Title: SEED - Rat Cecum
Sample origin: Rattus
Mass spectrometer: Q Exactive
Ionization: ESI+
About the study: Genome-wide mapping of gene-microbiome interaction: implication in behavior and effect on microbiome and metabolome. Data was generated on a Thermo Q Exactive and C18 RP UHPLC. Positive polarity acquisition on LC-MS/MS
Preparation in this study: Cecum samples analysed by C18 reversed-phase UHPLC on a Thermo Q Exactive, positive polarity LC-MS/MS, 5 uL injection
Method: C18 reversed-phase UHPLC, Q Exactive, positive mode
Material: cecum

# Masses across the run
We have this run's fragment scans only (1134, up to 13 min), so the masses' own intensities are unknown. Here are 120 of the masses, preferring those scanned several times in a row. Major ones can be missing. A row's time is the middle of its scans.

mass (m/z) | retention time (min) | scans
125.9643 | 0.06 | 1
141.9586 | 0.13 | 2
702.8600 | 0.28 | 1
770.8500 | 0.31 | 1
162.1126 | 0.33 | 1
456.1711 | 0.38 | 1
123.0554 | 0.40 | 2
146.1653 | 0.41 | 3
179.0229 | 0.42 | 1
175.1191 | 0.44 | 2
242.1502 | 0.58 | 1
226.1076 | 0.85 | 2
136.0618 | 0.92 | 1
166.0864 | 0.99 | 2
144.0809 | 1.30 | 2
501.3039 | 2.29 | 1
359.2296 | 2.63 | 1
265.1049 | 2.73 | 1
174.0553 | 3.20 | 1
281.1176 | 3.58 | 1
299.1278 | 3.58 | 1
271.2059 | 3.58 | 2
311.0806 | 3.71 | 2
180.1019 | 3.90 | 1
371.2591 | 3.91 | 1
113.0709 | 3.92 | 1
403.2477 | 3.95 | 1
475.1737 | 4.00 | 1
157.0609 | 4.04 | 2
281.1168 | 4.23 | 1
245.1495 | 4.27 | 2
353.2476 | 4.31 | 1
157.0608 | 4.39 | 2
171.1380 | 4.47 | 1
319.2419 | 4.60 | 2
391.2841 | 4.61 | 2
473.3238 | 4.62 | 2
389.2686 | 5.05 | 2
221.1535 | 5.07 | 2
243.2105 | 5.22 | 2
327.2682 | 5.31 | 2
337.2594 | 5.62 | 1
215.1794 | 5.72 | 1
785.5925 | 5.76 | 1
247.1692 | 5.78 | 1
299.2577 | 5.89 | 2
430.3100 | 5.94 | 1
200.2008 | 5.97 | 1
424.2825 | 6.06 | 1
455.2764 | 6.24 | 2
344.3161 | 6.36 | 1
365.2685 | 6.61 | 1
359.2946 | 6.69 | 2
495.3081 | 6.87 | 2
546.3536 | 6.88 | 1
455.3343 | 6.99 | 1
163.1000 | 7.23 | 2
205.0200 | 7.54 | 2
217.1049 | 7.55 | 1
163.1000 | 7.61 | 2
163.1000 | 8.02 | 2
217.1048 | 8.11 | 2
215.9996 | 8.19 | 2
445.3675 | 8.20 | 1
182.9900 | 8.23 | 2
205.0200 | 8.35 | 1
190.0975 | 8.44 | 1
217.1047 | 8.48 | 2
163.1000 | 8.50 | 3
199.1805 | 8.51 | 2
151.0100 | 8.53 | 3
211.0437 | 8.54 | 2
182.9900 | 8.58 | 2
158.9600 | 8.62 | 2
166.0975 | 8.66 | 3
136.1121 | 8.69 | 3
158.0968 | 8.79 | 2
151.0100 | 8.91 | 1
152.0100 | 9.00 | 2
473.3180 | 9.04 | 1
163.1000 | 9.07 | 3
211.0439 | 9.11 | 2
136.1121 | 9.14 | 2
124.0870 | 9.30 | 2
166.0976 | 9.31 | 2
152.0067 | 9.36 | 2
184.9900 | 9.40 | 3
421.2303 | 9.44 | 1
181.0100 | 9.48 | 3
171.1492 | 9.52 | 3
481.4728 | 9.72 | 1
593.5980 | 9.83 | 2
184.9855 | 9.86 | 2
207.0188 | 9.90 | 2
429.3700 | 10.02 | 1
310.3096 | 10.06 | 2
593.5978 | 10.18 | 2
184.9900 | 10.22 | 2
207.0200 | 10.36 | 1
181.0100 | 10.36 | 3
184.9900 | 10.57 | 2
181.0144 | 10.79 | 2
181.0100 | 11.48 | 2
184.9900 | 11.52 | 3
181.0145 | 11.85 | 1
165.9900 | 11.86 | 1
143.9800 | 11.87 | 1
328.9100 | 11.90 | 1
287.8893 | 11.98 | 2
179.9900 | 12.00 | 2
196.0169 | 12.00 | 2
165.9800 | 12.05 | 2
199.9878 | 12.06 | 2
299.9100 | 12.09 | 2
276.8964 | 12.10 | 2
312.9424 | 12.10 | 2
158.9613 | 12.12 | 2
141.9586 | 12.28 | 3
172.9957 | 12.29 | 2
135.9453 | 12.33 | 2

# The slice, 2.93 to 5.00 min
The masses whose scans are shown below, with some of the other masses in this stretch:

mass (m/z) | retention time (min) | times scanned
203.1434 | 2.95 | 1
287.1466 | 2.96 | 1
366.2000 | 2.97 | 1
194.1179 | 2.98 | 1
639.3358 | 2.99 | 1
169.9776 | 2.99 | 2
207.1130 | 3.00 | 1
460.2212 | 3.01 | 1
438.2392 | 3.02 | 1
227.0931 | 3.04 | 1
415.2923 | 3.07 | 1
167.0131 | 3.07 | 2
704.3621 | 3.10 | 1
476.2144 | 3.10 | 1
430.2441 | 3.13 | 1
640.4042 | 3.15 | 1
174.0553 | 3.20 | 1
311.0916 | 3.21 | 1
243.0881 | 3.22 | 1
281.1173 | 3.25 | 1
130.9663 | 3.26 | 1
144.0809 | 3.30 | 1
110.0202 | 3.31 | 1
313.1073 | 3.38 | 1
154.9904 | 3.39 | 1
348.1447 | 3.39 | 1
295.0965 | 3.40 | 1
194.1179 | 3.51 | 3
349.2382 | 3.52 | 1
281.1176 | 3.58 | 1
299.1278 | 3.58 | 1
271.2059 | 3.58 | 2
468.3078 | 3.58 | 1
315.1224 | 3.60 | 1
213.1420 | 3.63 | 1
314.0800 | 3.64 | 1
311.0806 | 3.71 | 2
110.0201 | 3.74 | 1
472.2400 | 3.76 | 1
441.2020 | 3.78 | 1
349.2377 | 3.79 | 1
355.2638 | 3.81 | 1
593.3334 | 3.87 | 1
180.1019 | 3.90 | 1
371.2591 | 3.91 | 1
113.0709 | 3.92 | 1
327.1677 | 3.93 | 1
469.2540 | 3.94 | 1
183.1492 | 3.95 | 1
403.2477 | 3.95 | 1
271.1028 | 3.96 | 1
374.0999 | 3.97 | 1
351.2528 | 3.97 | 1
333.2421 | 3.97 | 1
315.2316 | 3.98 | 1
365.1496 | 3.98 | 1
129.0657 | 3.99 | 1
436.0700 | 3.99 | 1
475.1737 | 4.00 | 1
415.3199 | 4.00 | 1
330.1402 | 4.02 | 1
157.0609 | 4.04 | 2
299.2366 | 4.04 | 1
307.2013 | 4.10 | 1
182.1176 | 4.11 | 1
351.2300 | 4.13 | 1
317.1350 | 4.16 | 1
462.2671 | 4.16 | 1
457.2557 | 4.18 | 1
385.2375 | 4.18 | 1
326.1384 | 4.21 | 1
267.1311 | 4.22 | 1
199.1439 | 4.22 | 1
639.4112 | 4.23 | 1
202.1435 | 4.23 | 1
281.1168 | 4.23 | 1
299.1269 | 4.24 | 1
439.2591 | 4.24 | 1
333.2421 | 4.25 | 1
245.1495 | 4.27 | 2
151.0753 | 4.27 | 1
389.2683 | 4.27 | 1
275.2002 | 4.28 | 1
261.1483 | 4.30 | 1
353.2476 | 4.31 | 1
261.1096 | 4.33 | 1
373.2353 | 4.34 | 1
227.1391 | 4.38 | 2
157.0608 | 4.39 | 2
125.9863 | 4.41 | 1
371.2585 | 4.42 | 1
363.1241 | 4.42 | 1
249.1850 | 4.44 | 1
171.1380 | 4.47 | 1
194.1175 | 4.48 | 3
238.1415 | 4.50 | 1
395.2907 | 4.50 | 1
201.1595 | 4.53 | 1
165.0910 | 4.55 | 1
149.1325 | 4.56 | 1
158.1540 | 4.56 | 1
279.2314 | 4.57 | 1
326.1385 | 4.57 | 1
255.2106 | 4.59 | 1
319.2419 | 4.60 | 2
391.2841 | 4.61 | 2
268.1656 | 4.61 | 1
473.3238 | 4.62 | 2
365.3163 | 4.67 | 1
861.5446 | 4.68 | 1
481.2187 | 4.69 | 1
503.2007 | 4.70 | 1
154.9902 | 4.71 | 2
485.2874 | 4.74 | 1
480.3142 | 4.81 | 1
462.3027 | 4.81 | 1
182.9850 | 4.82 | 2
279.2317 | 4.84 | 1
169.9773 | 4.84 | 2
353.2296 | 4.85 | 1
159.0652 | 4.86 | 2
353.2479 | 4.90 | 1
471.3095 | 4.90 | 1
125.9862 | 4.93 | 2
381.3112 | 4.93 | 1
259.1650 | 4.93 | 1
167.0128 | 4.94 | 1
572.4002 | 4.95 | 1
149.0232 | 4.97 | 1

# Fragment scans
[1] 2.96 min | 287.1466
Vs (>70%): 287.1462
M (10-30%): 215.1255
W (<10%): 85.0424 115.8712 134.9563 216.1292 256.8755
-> Best ion formula, uncertain: C12H24NaO6+. Estimated probability 0.72.
Peak assignments: m/z 215.1255 C9H20NaO4+ loss of C3H4O2 | m/z 287.1462 precursor

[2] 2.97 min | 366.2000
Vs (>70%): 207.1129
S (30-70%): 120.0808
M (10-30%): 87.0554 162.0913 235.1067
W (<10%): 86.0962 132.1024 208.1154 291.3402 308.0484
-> C18H28N3O5+; most likely C18H27N3O5 as [M+H]+. No structure assigned. Estimated probability 1.00. Class: Polypeptides.
Chance of each structure for C18H27N3O5 [M+H]+: Ser-Phe-Leu, CC(C)CC(NC(=O)C(Cc1ccccc1)NC(=O)C(N)CO)C(=O)O, p=20% | Ser-Phe-Ile, CCC(C)C(NC(=O)C(Cc1ccccc1)NC(=O)C(N)CO)C(=O)O, p=14% | none of these, p=66%
Peak assignments: m/z 87.0554 C3H7N2O+ | m/z 120.0808 C8H10N+ | m/z 162.0913 C10H12NO+ | m/z 207.1129 C11H15N2O2+

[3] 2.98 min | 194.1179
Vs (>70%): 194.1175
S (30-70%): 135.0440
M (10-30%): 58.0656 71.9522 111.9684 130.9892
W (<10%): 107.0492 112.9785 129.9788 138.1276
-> C11H16NO2+; most likely C11H16NO2 as [M]+. No structure assigned. Estimated probability 0.81.
Chance of each structure for C11H16NO2 [M]+: (4-carboxyphenyl)methyl-trimethylazanium, C[N+](C)(C)Cc1ccc(C(=O)O)cc1, p=48% | (3-carboxyphenyl)methyl-trimethylazanium, C[N+](C)(C)Cc1cccc(C(=O)O)c1, p=3% | none of these, p=49%
Peak assignments: m/z 58.0656 C3H8N+ | m/z 107.0492 C7H7O+ loss of C4H9NO | m/z 135.0440 C8H7O2+ loss of C3H9N | m/z 138.1276 C9H16N+ loss of C2O2 | m/z 194.1175 precursor

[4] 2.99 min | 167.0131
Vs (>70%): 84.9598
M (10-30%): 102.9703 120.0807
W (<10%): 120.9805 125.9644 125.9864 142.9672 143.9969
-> Probably not a sample metabolite as such: calcium adduct ion, CaC5H7N2O2+. Estimated probability 0.86.

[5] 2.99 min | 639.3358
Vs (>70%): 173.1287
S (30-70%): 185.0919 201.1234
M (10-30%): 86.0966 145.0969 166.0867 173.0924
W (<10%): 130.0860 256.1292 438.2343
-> Fragments with one fitting formula: 173.1287 C8H17N2O2+, 173.0924 C7H13N2O3+, 166.0867 C9H12NO2+, 145.0969 C6H13N2O2+, 86.0966 C5H12N+. No formula scored well. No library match.

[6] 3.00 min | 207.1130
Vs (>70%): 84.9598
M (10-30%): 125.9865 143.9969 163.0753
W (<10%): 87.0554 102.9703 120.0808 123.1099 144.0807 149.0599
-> Probably not a sample metabolite as such: calcium adduct ion, CaC5H19N4O2+. Estimated probability 0.58.

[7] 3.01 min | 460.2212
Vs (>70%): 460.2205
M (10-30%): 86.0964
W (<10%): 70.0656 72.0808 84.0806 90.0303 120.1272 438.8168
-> Best ion formula, uncertain: C25H31N3NaO4+. A better scan would help confirm this. Estimated probability 0.81.
Chance of each structure for C25H31N3O4 [M+Na]+: Dicoumaroyl Spermidine, O=C(C=Cc1ccc(O)cc1)NCCCCNCCCNC(=O)C=Cc1ccc(O)cc1, p=10% | O=C1CC(c2ccc(O)cc2)NCCCN(C(=O)C=Cc2ccc(O)cc2)CCCCN1, p=9% | Lunarine, O=C1CCC23C=CC(=O)NCCCCNCCCNC(=O)C=Cc4ccc(c2c4)OC3C1, p=6% | none of these, p=75%
Peak assignments: m/z 70.0656 C4H8N+ | m/z 72.0808 C4H10N+ | m/z 84.0806 C5H10N+ | m/z 86.0964 C5H12N+ | m/z 460.2205 precursor

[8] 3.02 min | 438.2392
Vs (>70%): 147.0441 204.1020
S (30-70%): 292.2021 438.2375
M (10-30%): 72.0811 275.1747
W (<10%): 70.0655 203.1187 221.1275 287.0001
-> Formula C25H31N3O4, ion [M+H]+. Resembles Dicoumaroyl Spermidine (O=C(C=Cc1ccc(O)cc1)NCCCCNCCCNC(=O)C=Cc1ccc(O)cc1) but not peak for peak; possibly an isomer. (Benzenoids / Benzene and substituted derivatives).
Peak assignments: m/z 72.0811 C4H10N+ | m/z 147.0441 C9H7O2+ | m/z 203.1187 C12H15N2O+ | m/z 204.1020 C12H14NO2+ | m/z 275.1747 C16H23N2O2+ | m/z 292.2021 C16H26N3O2+ | m/z 438.2375 precursor

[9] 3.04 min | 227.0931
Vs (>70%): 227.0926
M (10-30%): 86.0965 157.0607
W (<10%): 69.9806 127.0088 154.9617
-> Fragments with one fitting formula: 86.0965 C5H12N+. No formula scored well. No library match.

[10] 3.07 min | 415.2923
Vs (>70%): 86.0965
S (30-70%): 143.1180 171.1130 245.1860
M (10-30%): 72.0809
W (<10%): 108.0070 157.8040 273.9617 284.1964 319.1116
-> Tentatively CC(C)CC(NC(=O)C(CC(C)C)NC(=O)C(NC(=O)C(C)N)C(C)C)C(=O)O or a related isomer (C20H38N4O5, [M+H]+). Estimated probability 0.51. Class: Polypeptides.
Peak assignments: m/z 72.0809 C4H10N+ | m/z 86.0965 C5H12N+ | m/z 143.1180 C7H15N2O+ | m/z 171.1130 C8H15N2O2+ | m/z 245.1860 C12H25N2O3+ | m/z 284.1964 C14H26N3O3+

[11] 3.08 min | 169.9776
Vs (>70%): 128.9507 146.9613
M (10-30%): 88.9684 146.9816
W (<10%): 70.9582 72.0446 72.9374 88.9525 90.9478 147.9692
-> Reads as inorganic or metal-containing ion. Estimated probability 0.80.

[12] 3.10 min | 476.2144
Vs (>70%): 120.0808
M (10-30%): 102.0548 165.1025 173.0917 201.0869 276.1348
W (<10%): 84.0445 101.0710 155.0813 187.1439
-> Fragments with one fitting formula: 173.0917 C7H13N2O3+, 165.1025 C9H13N2O+, 120.0808 C8H10N+, 102.0548 C4H8NO2+, 101.0710 C4H9N2O+. Tentative formulas, best first: C22H30N5O7+, score 0.13. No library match.

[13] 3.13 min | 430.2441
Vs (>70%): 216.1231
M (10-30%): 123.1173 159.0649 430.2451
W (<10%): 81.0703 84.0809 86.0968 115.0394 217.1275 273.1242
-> Likely COC(=O)CCC(=O)OCCN1C(C)(C)CC(OC(=O)CCC(=O)OC)CC1(C)C (C21H35NO8, [M+H]+). Estimated probability 0.77. Class: Carboxylic acids and derivatives.
Chance of each structure for C21H35NO8 [M+H]+: COC(=O)CCC(=O)OCCN1C(C)(C)CC(OC(=O)CCC(=O)OC)CC1(C)C, p=77% | none of these, p=23%
Peak assignments: m/z 81.0703 C6H9+ | m/z 84.0809 C5H10N+ tetrahydropyridinium (piperidine type) | m/z 86.0968 C5H12N+ | m/z 115.0394 C5H7O3+ from *C(=O)CCC(=O)OC | m/z 123.1173 C9H15+ | m/z 159.0649 C7H11O4+ from *CCOC(=O)CCC(=O)OC | m/z 216.1231 C10H18NO4+ | m/z 430.2451 precursor

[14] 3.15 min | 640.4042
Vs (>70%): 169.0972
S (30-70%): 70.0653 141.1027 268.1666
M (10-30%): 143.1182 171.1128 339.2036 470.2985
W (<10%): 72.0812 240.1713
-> Best ion formula, uncertain: C30H54N7O8+. A better scan would help confirm this. Estimated probability 0.76.
Peak assignments: m/z 70.0653 C4H8N+ | m/z 72.0812 C4H10N+ | m/z 141.1027 C7H13N2O+ | m/z 143.1182 C7H15N2O+ | m/z 169.0972 C8H13N2O2+ | m/z 171.1128 C8H15N2O2+ | m/z 240.1713 C12H22N3O2+ | m/z 268.1666 C13H22N3O3+ | m/z 339.2036 C16H27N4O4+ | m/z 470.2985 C22H40N5O6+

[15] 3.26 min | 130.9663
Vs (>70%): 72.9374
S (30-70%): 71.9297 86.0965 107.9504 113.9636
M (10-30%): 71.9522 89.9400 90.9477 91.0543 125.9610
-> Reads as inorganic or metal-containing ion. Estimated probability 0.80.

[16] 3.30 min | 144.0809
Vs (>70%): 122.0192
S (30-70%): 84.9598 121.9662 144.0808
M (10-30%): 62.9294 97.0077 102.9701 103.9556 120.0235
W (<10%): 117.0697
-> Ion formula C10H10N+; adduct and structure open. May be an in-source fragment. Some main peaks are unassigned, so the spectrum may be mixed.

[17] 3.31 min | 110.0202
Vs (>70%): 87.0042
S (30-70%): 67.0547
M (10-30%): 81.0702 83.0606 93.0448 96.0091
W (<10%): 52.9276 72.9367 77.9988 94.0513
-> Reads as inorganic or metal-containing ion. A better scan would help confirm this. Estimated probability 0.90.

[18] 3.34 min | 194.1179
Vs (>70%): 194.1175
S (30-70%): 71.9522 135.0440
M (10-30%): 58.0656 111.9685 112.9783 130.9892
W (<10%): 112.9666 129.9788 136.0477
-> C11H16NO2+; most likely C11H16NO2 as [M]+. No structure assigned.

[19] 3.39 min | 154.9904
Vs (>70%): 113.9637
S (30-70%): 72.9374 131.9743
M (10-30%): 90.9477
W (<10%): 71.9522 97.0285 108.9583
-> Reads as inorganic or metal-containing ion. Estimated probability 0.80.

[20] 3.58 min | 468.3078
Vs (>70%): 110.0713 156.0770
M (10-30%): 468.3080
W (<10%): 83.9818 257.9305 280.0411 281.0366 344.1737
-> Best ion formula, uncertain: C24H42N3O6+. Estimated probability 0.65.
Peak assignments: m/z 110.0713 C5H8N3+ | m/z 156.0770 C6H10N3O2+ | m/z 468.3080 precursor

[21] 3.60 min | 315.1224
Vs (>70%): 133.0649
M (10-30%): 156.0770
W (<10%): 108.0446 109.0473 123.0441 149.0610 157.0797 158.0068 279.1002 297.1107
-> Tentatively 4'-Hydroxyenterolactone, O=C1OCC(Cc2ccc(O)c(O)c2)C1Cc1cccc(O)c1 or a related isomer (C18H18O5, [M+H]+). Estimated probability 0.51. Class: Furanoid lignans.
Peak assignments: m/z 123.0441 C7H7O2+ | m/z 133.0649 C9H9O+

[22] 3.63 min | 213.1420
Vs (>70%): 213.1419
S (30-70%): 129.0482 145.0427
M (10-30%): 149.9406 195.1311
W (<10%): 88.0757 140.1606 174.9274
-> Reads as inorganic or metal-containing ion. A better scan would help confirm this. Estimated probability 0.78.

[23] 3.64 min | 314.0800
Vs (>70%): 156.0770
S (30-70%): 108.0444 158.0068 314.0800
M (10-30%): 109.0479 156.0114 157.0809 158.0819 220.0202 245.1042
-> Fragments with one fitting formula: 156.0770 C6H10N3O2+, 108.0444 C6H6NO+. No formula scored well. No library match.

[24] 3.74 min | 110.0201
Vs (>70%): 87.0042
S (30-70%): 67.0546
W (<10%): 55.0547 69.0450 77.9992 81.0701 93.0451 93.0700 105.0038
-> Reads as inorganic or metal-containing ion. A better scan would help confirm this. Estimated probability 0.90.

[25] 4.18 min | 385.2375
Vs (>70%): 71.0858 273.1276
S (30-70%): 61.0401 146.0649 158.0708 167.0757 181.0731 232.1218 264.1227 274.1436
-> Ion formula C24H33O4+; adduct and structure open. A better scan would help confirm this. Some main peaks are unassigned, so the spectrum may be mixed.

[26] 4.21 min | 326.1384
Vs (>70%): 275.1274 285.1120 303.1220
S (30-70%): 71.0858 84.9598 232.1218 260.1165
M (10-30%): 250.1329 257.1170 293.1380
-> Fragments with one fitting formula: 71.0858 C5H11+. No formula scored well. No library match.

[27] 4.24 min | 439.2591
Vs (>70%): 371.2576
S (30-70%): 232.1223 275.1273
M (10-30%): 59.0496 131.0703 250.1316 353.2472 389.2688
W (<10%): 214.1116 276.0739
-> Fragments with one fitting formula: 131.0703 C6H11O3+, 59.0496 C3H7O+. No formula scored well. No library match.

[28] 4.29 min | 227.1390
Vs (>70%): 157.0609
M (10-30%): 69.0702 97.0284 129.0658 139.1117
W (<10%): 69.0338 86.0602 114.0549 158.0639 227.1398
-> Likely pentobarbital, CCCC(C)C1(CC)C(=O)NC(=O)NC1=O (C11H18N2O3, [M+H]+). Estimated probability 0.83. Class: Diazines.
Chance of each structure for C11H18N2O3 [M+H]+: pentobarbital, CCCC(C)C1(CC)C(=O)NC(=O)NC1=O, p=83% | 5-ethyl-5-pentan-3-yl-1,3-diazinane-2,4,6-trione, CCC(CC)C1(CC)C(=O)NC(=O)NC1=O, p=4% | Amobarbital, CCC1(CCC(C)C)C(=O)N=C(O)NC1=O, p=3% | none of these, p=10%
Peak assignments: m/z 69.0702 C5H9+ | m/z 86.0602 C4H8NO+ | m/z 97.0284 C5H5O2+ | m/z 114.0549 C5H8NO2+ | m/z 129.0658 C5H9N2O2+ loss of C6H10O | m/z 139.1117 C9H15O+ loss of C2H4N2O2 | m/z 157.0609 C6H9N2O3+ from *C1(CC)C(=O)NC(=O)NC1=O | m/z 227.1398 precursor

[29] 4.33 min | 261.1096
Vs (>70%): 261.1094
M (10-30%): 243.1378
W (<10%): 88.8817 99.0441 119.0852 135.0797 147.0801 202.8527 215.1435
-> C13H18NaO4+; most likely C13H18O4 as [M+Na]+. No structure assigned.

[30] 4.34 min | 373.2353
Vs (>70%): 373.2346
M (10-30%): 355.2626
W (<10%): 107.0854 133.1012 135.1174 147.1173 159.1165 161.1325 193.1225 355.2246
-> Best ion formula, uncertain: C21H34NaO4+. Estimated probability 0.50.
Chance of each structure for C21H34O4 [M+Na]+: Tetrahydrocorticosterone, CC12CC(O)C3C(CCC4CC(O)CCC43C)C1CCC2C(=O)CO, p=38% | none of these, p=62%
Peak assignments: m/z 107.0854 C8H11+ | m/z 133.1012 C10H13+ | m/z 135.1174 C10H15+ | m/z 147.1173 C11H15+ | m/z 159.1165 C12H15+ | m/z 161.1325 C12H17+ | m/z 193.1225 C12H17O2+ | m/z 355.2246 C21H32NaO3+ loss of H2O | m/z 373.2346 precursor

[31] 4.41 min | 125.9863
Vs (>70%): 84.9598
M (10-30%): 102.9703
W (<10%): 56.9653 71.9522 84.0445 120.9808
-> Probably not a sample metabolite as such: calcium adduct ion, CaC3H4NO2+. Estimated probability 0.65.

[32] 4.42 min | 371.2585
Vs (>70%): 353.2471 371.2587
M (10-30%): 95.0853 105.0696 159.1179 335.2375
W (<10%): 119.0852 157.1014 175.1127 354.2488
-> Tentatively 3-oxochola-4,6-dien-24-oate, CC(CCC(=O)O)C1CCC2C3C=CC4=CC(=O)CCC4(C)C3CCC12C (C24H34O3, [M+H]+). Estimated probability 0.54. Class: Steroids and steroid derivatives.
Chance of each structure: 3-oxochola-4,6-dien-24-oate, CC(CCC(=O)O)C1CCC2C3C=CC4=CC(=O)CCC4(C)C3CCC12C as [M+H]+, p=54% | 12beta-Hydroxy-3-oxochol-4-en-24-oic Acid, CC(CCC(=O)O)C1CCC2C3CCC4=CC(=O)CCC4(C)C3CC(O)C12C as [M+H-H2O]+, p=7% | 7alpha-hydroxy-3-oxochol-4-en-24-oate, CC(CCC(=O)O)C1CCC2C3C(O)CC4=CC(=O)CCC4(C)C3CCC12C as [M+H-H2O]+, p=6% | 3,6-Diketocholanic acid, CC(CCC(=O)O)C1CCC2C3CC(=O)C4CC(=O)CCC4(C)C3CCC12C as [M+H-H2O]+, p=5% | CC(CCC(=O)O)C1CCC2C3C=CC4=CC5CC(O5)C4(C)C3CCC12C as [M+H]+, p=4% | none of these, p=24%
Peak assignments: m/z 95.0853 C7H11+ | m/z 105.0696 C8H9+ | m/z 119.0852 C9H11+ | m/z 157.1014 C12H13+ | m/z 175.1127 C12H15O+ | m/z 335.2375 C24H31O+ loss of 2 H2O | m/z 353.2471 C24H33O2+ loss of H2O | m/z 371.2587 precursor

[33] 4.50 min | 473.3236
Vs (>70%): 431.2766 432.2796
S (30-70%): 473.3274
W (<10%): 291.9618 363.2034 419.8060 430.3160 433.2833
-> Tentatively CC(C)OC(=O)CCC(C)C1CCC2C3C(O)CC4CC(O)CCC4(C)C3CC(O)C12C or a related isomer (C27H46O5, [M+Na]+). Estimated probability 0.51.
Chance of each structure for C27H46O5 [M+Na]+: CC(C)OC(=O)CCC(C)C1CCC2C3C(O)CC4CC(O)CCC4(C)C3CC(O)C12C, p=21% | CC(C)OC(=O)CCC(C)C1CCC2C3C(O)C(O)C4CC(O)CCC4(C)C3CCC12C, p=20% | CC(C)OC1CC2CC(O)CCC2(C)C2CC(O)C3(C)C(C(C)CCC(=O)O)CCC3C12, p=4% | none of these, p=55%
Peak assignments: m/z 431.2766 C24H40NaO5+ loss of C3H6 | m/z 473.3274 precursor

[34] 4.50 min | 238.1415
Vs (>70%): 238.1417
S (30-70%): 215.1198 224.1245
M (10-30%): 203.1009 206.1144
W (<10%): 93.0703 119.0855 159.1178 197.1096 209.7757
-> Mass differences fit CH4O to 206.1144. No formula scored well. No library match.

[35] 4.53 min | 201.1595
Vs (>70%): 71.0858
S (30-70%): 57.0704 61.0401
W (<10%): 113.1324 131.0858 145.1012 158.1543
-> C10H21N2O2+; most likely C10H20N2O2 as [M+H]+. No structure assigned. Estimated probability 0.89.
Peak assignments: m/z 57.0704 C4H9+ | m/z 71.0858 C5H11+ | m/z 113.1324 C8H17+ loss of C2H4N2O2

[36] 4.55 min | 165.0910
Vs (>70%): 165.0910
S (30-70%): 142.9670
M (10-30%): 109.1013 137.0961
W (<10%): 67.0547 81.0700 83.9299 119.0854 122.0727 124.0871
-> Ion formula C10H13O2+; adduct and structure open. Estimated probability 0.99.
Chance of each structure for C10H12O2 [M+H]+: Duroquinone, CC1=C(C)C(=O)C(C)=C(C)C1=O, p=46% | CC1=C2CCC(C)C=C2OC1=O, p=4% | none of these, p=50%
Peak assignments: m/z 67.0547 C5H7+ loss of C5H6O2 | m/z 81.0700 C6H9+ loss of C4H4O2 | m/z 109.1013 C8H13+ loss of C2O2 | m/z 119.0854 C9H11+ loss of CH2O2 | m/z 137.0961 C9H13O+ loss of CO | m/z 165.0910 precursor

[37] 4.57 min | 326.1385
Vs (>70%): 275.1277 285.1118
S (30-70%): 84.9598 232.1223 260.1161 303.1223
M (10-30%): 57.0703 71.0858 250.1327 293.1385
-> Fragments with one fitting formula: 71.0858 C5H11+, 57.0703 C4H9+. No formula scored well. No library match.

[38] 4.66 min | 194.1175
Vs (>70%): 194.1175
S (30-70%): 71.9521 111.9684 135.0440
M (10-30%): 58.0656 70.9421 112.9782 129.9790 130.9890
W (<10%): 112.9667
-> C11H16NO2+; most likely C11H16NO2 as [M]+. No structure assigned.

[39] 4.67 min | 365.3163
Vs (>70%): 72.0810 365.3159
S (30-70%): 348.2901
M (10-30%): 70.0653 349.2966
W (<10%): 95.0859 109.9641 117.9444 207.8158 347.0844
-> Tentatively the lipid FA 18:3;O amide of putrescine (C22H40N2O2, [M+H]+). Estimated probability 0.79.
Peak assignments: m/z 70.0653 C4H8N+ | m/z 72.0810 C4H10N+ | m/z 95.0859 C7H11+ | m/z 348.2901 C22H38NO2+ loss of NH3 | m/z 349.2966 C22H39NO2+• | m/z 365.3159 precursor

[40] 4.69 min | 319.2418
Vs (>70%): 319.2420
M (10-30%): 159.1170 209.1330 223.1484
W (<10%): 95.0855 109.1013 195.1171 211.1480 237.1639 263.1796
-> Best ion formula, uncertain: C24H31+. Estimated probability 0.77.
Peak assignments: m/z 95.0855 C7H11+ | m/z 109.1013 C8H13+ | m/z 159.1170 C12H15+ | m/z 195.1171 C15H15+ | m/z 209.1330 C16H17+ | m/z 211.1480 C16H19+ | m/z 223.1484 C17H19+ loss of C7H12 | m/z 237.1639 C18H21+ loss of C6H10 | m/z 263.1796 C20H23+ loss of C4H8 | m/z 319.2420 precursor

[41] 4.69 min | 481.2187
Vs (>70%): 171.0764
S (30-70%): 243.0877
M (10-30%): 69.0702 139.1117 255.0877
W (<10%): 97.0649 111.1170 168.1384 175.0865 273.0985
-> Fragments with one fitting formula: 171.0764 C7H11N2O3+, 168.1384 C10H18NO+, 139.1117 C9H15O+, 97.0649 C6H9O+, 69.0702 C5H9+. Tentative formulas, best first: C24H37N2O4S2+, score 0.13. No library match.

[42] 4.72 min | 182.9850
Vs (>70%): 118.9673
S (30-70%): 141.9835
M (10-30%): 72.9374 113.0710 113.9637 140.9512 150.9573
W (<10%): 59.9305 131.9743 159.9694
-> Reads as inorganic or metal-containing ion. Estimated probability 0.80.

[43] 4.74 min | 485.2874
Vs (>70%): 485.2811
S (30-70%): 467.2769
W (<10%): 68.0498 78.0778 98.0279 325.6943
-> Mass differences fit H2O to 467.2769. Fragments with one fitting formula: 68.0498 C4H6N+. No formula scored well. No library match.

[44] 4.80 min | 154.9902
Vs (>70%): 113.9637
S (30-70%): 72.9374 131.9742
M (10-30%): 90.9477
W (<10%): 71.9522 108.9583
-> Reads as inorganic or metal-containing ion. Estimated probability 0.80.

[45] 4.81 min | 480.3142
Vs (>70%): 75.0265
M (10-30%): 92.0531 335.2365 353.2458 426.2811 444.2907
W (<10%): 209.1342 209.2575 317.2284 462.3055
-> Tentatively CSCCNC(=O)CCC(C)C1CCC2C3C(=O)CC4CC(O)CCC4(C)C3CC(O)C12C or a related isomer (C27H45NO4S, [M+H]+). Estimated probability 0.53. Class: Steroids and steroid derivatives.
Chance of each structure for C27H45NO4S [M+H]+: CSCCNC(=O)CCC(C)C1CCC2C3C(=O)CC4CC(O)CCC4(C)C3CC(O)C12C, p=32% | none of these, p=68%
Peak assignments: m/z 75.0265 C3H7S+ | m/z 92.0531 C3H10NS+ | m/z 335.2365 C24H31O+ | m/z 426.2811 C27H40NOS+ loss of 3 H2O | m/z 462.3055 C27H44NO3S+ loss of H2O

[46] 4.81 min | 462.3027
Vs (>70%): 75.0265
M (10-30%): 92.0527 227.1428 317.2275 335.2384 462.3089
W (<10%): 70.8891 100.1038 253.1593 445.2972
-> Comes out with scan 45, and together they fit one molecule, C27H45NO4S, as [M+H]+ there and [M+H-H2O]+ here. The ion is then C27H44NO3S+.
Peak assignments: m/z 75.0265 C3H7S+ | m/z 92.0527 C3H10NS+ | m/z 227.1428 C16H19O+ | m/z 253.1593 C18H21O+ | m/z 317.2275 C24H29+ | m/z 335.2384 C24H31O+ | m/z 462.3089 precursor

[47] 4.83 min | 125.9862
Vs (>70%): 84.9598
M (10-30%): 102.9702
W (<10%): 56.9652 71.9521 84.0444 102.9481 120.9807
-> Probably not a sample metabolite as such: calcium adduct ion, CaC3H4NO2+. Estimated probability 0.65.

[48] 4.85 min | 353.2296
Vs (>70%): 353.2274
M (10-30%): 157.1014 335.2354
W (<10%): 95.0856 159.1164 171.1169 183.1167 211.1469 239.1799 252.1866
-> Fragments with one fitting formula: 171.1169 C13H15+, 159.1164 C12H15+, 157.1014 C12H13+, 95.0856 C7H11+. No formula scored well. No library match.

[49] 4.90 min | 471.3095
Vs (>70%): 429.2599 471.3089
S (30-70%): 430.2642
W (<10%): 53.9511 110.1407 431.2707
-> Best ion formula, uncertain: C27H44NaO5+. A better scan would help confirm this. Estimated probability 0.87.
Peak assignments: m/z 429.2599 C24H38NaO5+ loss of C3H6 | m/z 471.3089 precursor

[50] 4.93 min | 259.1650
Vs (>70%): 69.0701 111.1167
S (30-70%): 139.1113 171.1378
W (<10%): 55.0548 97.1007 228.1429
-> Best ion formula, uncertain: C12H23N2O4+. Estimated probability 0.53.
Peak assignments: m/z 55.0548 C4H7+ | m/z 69.0701 C5H9+ | m/z 97.1007 C7H13+ | m/z 111.1167 C8H15+ | m/z 139.1113 C9H15O+ | m/z 171.1378 C10H19O2+ loss of C2H4N2O2

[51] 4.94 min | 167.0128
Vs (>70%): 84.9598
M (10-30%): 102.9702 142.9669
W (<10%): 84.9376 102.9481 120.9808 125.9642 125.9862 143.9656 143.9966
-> Reads as inorganic or metal-containing ion. Estimated probability 0.80.

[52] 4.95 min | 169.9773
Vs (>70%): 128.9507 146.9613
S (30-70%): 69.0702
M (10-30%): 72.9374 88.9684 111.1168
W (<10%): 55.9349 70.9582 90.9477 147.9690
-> Reads as inorganic or metal-containing ion. Estimated probability 0.80.

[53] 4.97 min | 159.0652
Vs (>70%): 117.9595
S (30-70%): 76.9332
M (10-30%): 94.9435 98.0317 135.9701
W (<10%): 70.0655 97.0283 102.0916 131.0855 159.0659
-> Reads as inorganic or metal-containing ion. A better scan would help confirm this. Estimated probability 0.78.

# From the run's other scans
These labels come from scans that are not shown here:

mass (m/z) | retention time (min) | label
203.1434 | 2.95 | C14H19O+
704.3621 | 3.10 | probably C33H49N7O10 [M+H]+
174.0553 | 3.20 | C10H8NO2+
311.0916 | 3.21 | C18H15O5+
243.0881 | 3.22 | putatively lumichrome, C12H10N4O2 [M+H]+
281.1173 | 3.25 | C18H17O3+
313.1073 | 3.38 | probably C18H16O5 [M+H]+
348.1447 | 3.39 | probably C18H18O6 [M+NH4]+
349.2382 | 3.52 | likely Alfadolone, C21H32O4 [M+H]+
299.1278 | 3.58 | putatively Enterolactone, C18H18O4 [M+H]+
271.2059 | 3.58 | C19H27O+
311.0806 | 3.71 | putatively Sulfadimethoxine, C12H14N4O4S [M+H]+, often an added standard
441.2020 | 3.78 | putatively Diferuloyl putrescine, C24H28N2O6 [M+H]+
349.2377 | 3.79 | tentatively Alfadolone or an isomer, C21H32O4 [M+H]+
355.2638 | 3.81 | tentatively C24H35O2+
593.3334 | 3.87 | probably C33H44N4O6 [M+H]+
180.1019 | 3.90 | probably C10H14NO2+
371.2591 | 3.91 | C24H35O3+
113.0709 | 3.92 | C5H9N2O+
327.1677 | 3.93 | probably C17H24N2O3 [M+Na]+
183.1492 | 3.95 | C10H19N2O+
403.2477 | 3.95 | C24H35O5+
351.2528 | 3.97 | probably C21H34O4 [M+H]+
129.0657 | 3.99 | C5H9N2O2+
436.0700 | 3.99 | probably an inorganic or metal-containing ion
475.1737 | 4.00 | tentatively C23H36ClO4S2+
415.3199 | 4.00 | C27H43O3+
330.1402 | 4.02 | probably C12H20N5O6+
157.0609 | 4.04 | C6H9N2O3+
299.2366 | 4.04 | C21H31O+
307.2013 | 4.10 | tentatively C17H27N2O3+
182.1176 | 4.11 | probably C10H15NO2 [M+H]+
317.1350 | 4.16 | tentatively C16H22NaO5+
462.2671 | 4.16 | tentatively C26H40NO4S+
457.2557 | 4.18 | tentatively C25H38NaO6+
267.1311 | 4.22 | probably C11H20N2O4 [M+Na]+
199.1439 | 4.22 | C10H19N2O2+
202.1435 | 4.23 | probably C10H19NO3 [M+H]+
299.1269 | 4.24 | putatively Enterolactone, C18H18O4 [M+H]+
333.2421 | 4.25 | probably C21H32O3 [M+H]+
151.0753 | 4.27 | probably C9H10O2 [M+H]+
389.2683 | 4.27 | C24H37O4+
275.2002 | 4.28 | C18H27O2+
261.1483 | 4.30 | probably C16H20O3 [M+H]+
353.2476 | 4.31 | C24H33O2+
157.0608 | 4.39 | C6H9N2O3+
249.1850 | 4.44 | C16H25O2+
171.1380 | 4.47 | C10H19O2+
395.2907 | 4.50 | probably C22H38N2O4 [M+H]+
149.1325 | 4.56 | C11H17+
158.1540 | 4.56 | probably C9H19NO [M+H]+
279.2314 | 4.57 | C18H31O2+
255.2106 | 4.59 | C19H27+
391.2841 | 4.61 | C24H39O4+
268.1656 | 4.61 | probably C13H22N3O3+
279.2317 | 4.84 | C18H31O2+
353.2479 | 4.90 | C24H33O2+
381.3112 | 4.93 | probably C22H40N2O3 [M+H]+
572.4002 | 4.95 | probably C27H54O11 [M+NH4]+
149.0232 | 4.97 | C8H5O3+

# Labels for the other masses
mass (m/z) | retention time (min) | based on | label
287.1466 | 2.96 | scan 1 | tentatively C12H24NaO6+
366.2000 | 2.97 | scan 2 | probably C18H27N3O5 [M+H]+
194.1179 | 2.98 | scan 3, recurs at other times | probably C11H16NO2 [M]+ (perhaps background, or a peak's tail)
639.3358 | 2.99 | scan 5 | not assigned
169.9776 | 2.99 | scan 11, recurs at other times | probably an inorganic or metal-containing ion (perhaps background, or a peak's tail)
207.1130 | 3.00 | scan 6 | probably a calcium adduct ion
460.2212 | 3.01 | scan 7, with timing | probably [M+Na]+ of the molecule that gives 438.2392 (tentatively Dicoumaroyl Spermidine or an isomer)
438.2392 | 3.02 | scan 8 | tentatively Dicoumaroyl Spermidine or an isomer, C25H31N3O4 [M+H]+
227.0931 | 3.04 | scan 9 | not assigned
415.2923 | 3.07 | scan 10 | tentatively CC(C)CC(NC(=O)C(CC(C)C)NC(=O)C(NC(=O)C(C)N)C(C)C)C(=O)O or an isomer, C20H38N4O5 [M+H]+
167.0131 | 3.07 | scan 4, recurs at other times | probably a calcium adduct ion (perhaps background, or a peak's tail)
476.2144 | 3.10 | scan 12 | not assigned
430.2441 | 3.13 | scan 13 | likely COC(=O)CCC(=O)OCCN1C(C)(C)CC(OC(=O)CCC(=O)OC)CC1(C)C, C21H35NO8 [M+H]+, usually a lab contaminant
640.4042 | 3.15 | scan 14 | tentatively C30H54N7O8+
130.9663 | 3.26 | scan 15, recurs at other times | probably an inorganic or metal-containing ion (perhaps background, or a peak's tail)
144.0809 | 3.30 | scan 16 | probably C10H10N+ (the spectrum may be mixed)
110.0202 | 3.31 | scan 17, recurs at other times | probably an inorganic or metal-containing ion (perhaps background, or a peak's tail)
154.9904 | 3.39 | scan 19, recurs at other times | probably an inorganic or metal-containing ion (perhaps background, or a peak's tail)
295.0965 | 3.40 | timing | probably [M+H-H2O]+ of the molecule that gives 313.1073 (C18H16O5)
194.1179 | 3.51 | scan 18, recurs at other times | probably C11H16NO2 [M]+ (perhaps background, or a peak's tail)
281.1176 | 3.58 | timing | probably [M+H-H2O]+ of the molecule that gives 299.1278 (putatively Enterolactone)
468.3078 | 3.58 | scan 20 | tentatively C24H42N3O6+
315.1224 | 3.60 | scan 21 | tentatively 4'-Hydroxyenterolactone or an isomer, C18H18O5 [M+H]+
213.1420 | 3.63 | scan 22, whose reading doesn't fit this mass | not assigned
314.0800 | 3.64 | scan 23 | not assigned
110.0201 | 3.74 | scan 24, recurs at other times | probably an inorganic or metal-containing ion (perhaps background, or a peak's tail)
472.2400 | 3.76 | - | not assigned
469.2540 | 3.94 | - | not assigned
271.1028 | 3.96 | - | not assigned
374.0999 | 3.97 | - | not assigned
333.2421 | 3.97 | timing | probably [M+H-H2O]+ of the molecule that gives 351.2528 (C21H34O4)
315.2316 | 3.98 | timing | probably [M+H-2H2O]+ of the molecule that gives 351.2528 (C21H34O4)
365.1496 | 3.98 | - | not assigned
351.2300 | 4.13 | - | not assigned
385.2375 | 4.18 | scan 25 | probably C24H33O4+ (the spectrum may be mixed)
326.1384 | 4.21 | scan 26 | not assigned
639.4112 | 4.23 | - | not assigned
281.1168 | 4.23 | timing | probably [M+H-H2O]+ of the molecule that gives 299.1269 (putatively Enterolactone)
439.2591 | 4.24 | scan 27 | not assigned
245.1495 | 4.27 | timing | probably [M+H]+ of the molecule that gives 267.1311 (C11H20N2O4)
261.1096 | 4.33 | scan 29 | probably C13H18O4 [M+Na]+
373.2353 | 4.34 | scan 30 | tentatively C21H34NaO4+
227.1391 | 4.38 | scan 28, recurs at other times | likely pentobarbital, C11H18N2O3 [M+H]+ (perhaps background, or a peak's tail)
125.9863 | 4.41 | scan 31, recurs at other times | probably a calcium adduct ion (perhaps background, or a peak's tail)
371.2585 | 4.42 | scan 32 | tentatively 3-oxochola-4,6-dien-24-oate, C24H34O3 [M+H]+
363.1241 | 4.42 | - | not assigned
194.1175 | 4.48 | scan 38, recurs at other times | probably C11H16NO2 [M]+ (perhaps background, or a peak's tail)
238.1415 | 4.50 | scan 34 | not assigned
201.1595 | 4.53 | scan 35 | probably C10H20N2O2 [M+H]+
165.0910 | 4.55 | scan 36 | C10H13O2+
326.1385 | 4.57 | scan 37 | not assigned
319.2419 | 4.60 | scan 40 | tentatively C24H31+
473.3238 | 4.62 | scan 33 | tentatively CC(C)OC(=O)CCC(C)C1CCC2C3C(O)CC4CC(O)CCC4(C)C3CC(O)C12C or an isomer, C27H46O5 [M+Na]+
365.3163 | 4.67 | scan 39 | tentatively FA 18:3;O amide of putrescine, C22H40N2O2 [M+H]+
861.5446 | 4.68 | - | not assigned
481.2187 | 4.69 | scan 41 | not assigned
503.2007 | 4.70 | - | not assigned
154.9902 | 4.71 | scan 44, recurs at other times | probably an inorganic or metal-containing ion (perhaps background, or a peak's tail)
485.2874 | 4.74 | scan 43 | not assigned
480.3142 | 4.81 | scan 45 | tentatively CSCCNC(=O)CCC(C)C1CCC2C3C(=O)CC4CC(O)CCC4(C)C3CC(O)C12C or an isomer, C27H45NO4S [M+H]+
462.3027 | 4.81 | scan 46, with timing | probably [M+H-H2O]+ of the molecule that gives 480.3142 (C27H45NO4S)
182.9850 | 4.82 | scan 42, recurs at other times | probably an inorganic or metal-containing ion (perhaps background, or a peak's tail)
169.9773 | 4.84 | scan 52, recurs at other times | probably an inorganic or metal-containing ion (perhaps background, or a peak's tail)
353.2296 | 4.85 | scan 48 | not assigned
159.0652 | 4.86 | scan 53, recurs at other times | probably an inorganic or metal-containing ion (perhaps background, or a peak's tail)
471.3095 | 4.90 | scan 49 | tentatively C27H44NaO5+
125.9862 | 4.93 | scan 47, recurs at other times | probably a calcium adduct ion (perhaps background, or a peak's tail)
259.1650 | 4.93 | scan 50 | tentatively C12H23N2O4+
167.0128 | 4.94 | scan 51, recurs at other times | probably an inorganic or metal-containing ion (perhaps background, or a peak's tail)

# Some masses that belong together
- At 3.02 min, 2 masses probably come from one molecule, tentatively Dicoumaroyl Spermidine or an isomer (C25H31N3O4): 438.2392 [M+H]+ and 460.2212 [M+Na]+.
- At 3.38 min, 2 masses probably come from one molecule, C18H16O5: 313.1073 [M+H]+ and 295.0965 [M+H-H2O]+.
- At 3.58 min, 2 masses probably come from one molecule, putatively Enterolactone (C18H18O4): 299.1278 [M+H]+ and 281.1176 [M+H-H2O]+.
- At 3.97 min, 3 masses probably come from one molecule, C21H34O4: 351.2528 [M+H]+, 333.2421 [M+H-H2O]+ and 315.2316 [M+H-2H2O]+.
- At 4.22 min, 2 masses probably come from one molecule, C11H20N2O4: 267.1311 [M+Na]+ and 245.1495 [M+H]+.
- At 4.24 min, 2 masses probably come from one molecule, putatively Enterolactone (C18H18O4): 299.1269 [M+H]+ and 281.1168 [M+H-H2O]+.
- At 4.81 min, 2 masses probably come from one molecule, tentatively CSCCNC(=O)CCC(C)C1CCC2C3C(=O)CC4CC(O)CCC4(C)C3CC(O)C12C or an isomer (C27H45NO4S): 480.3142 [M+H]+ and 462.3027 [M+H-H2O]+.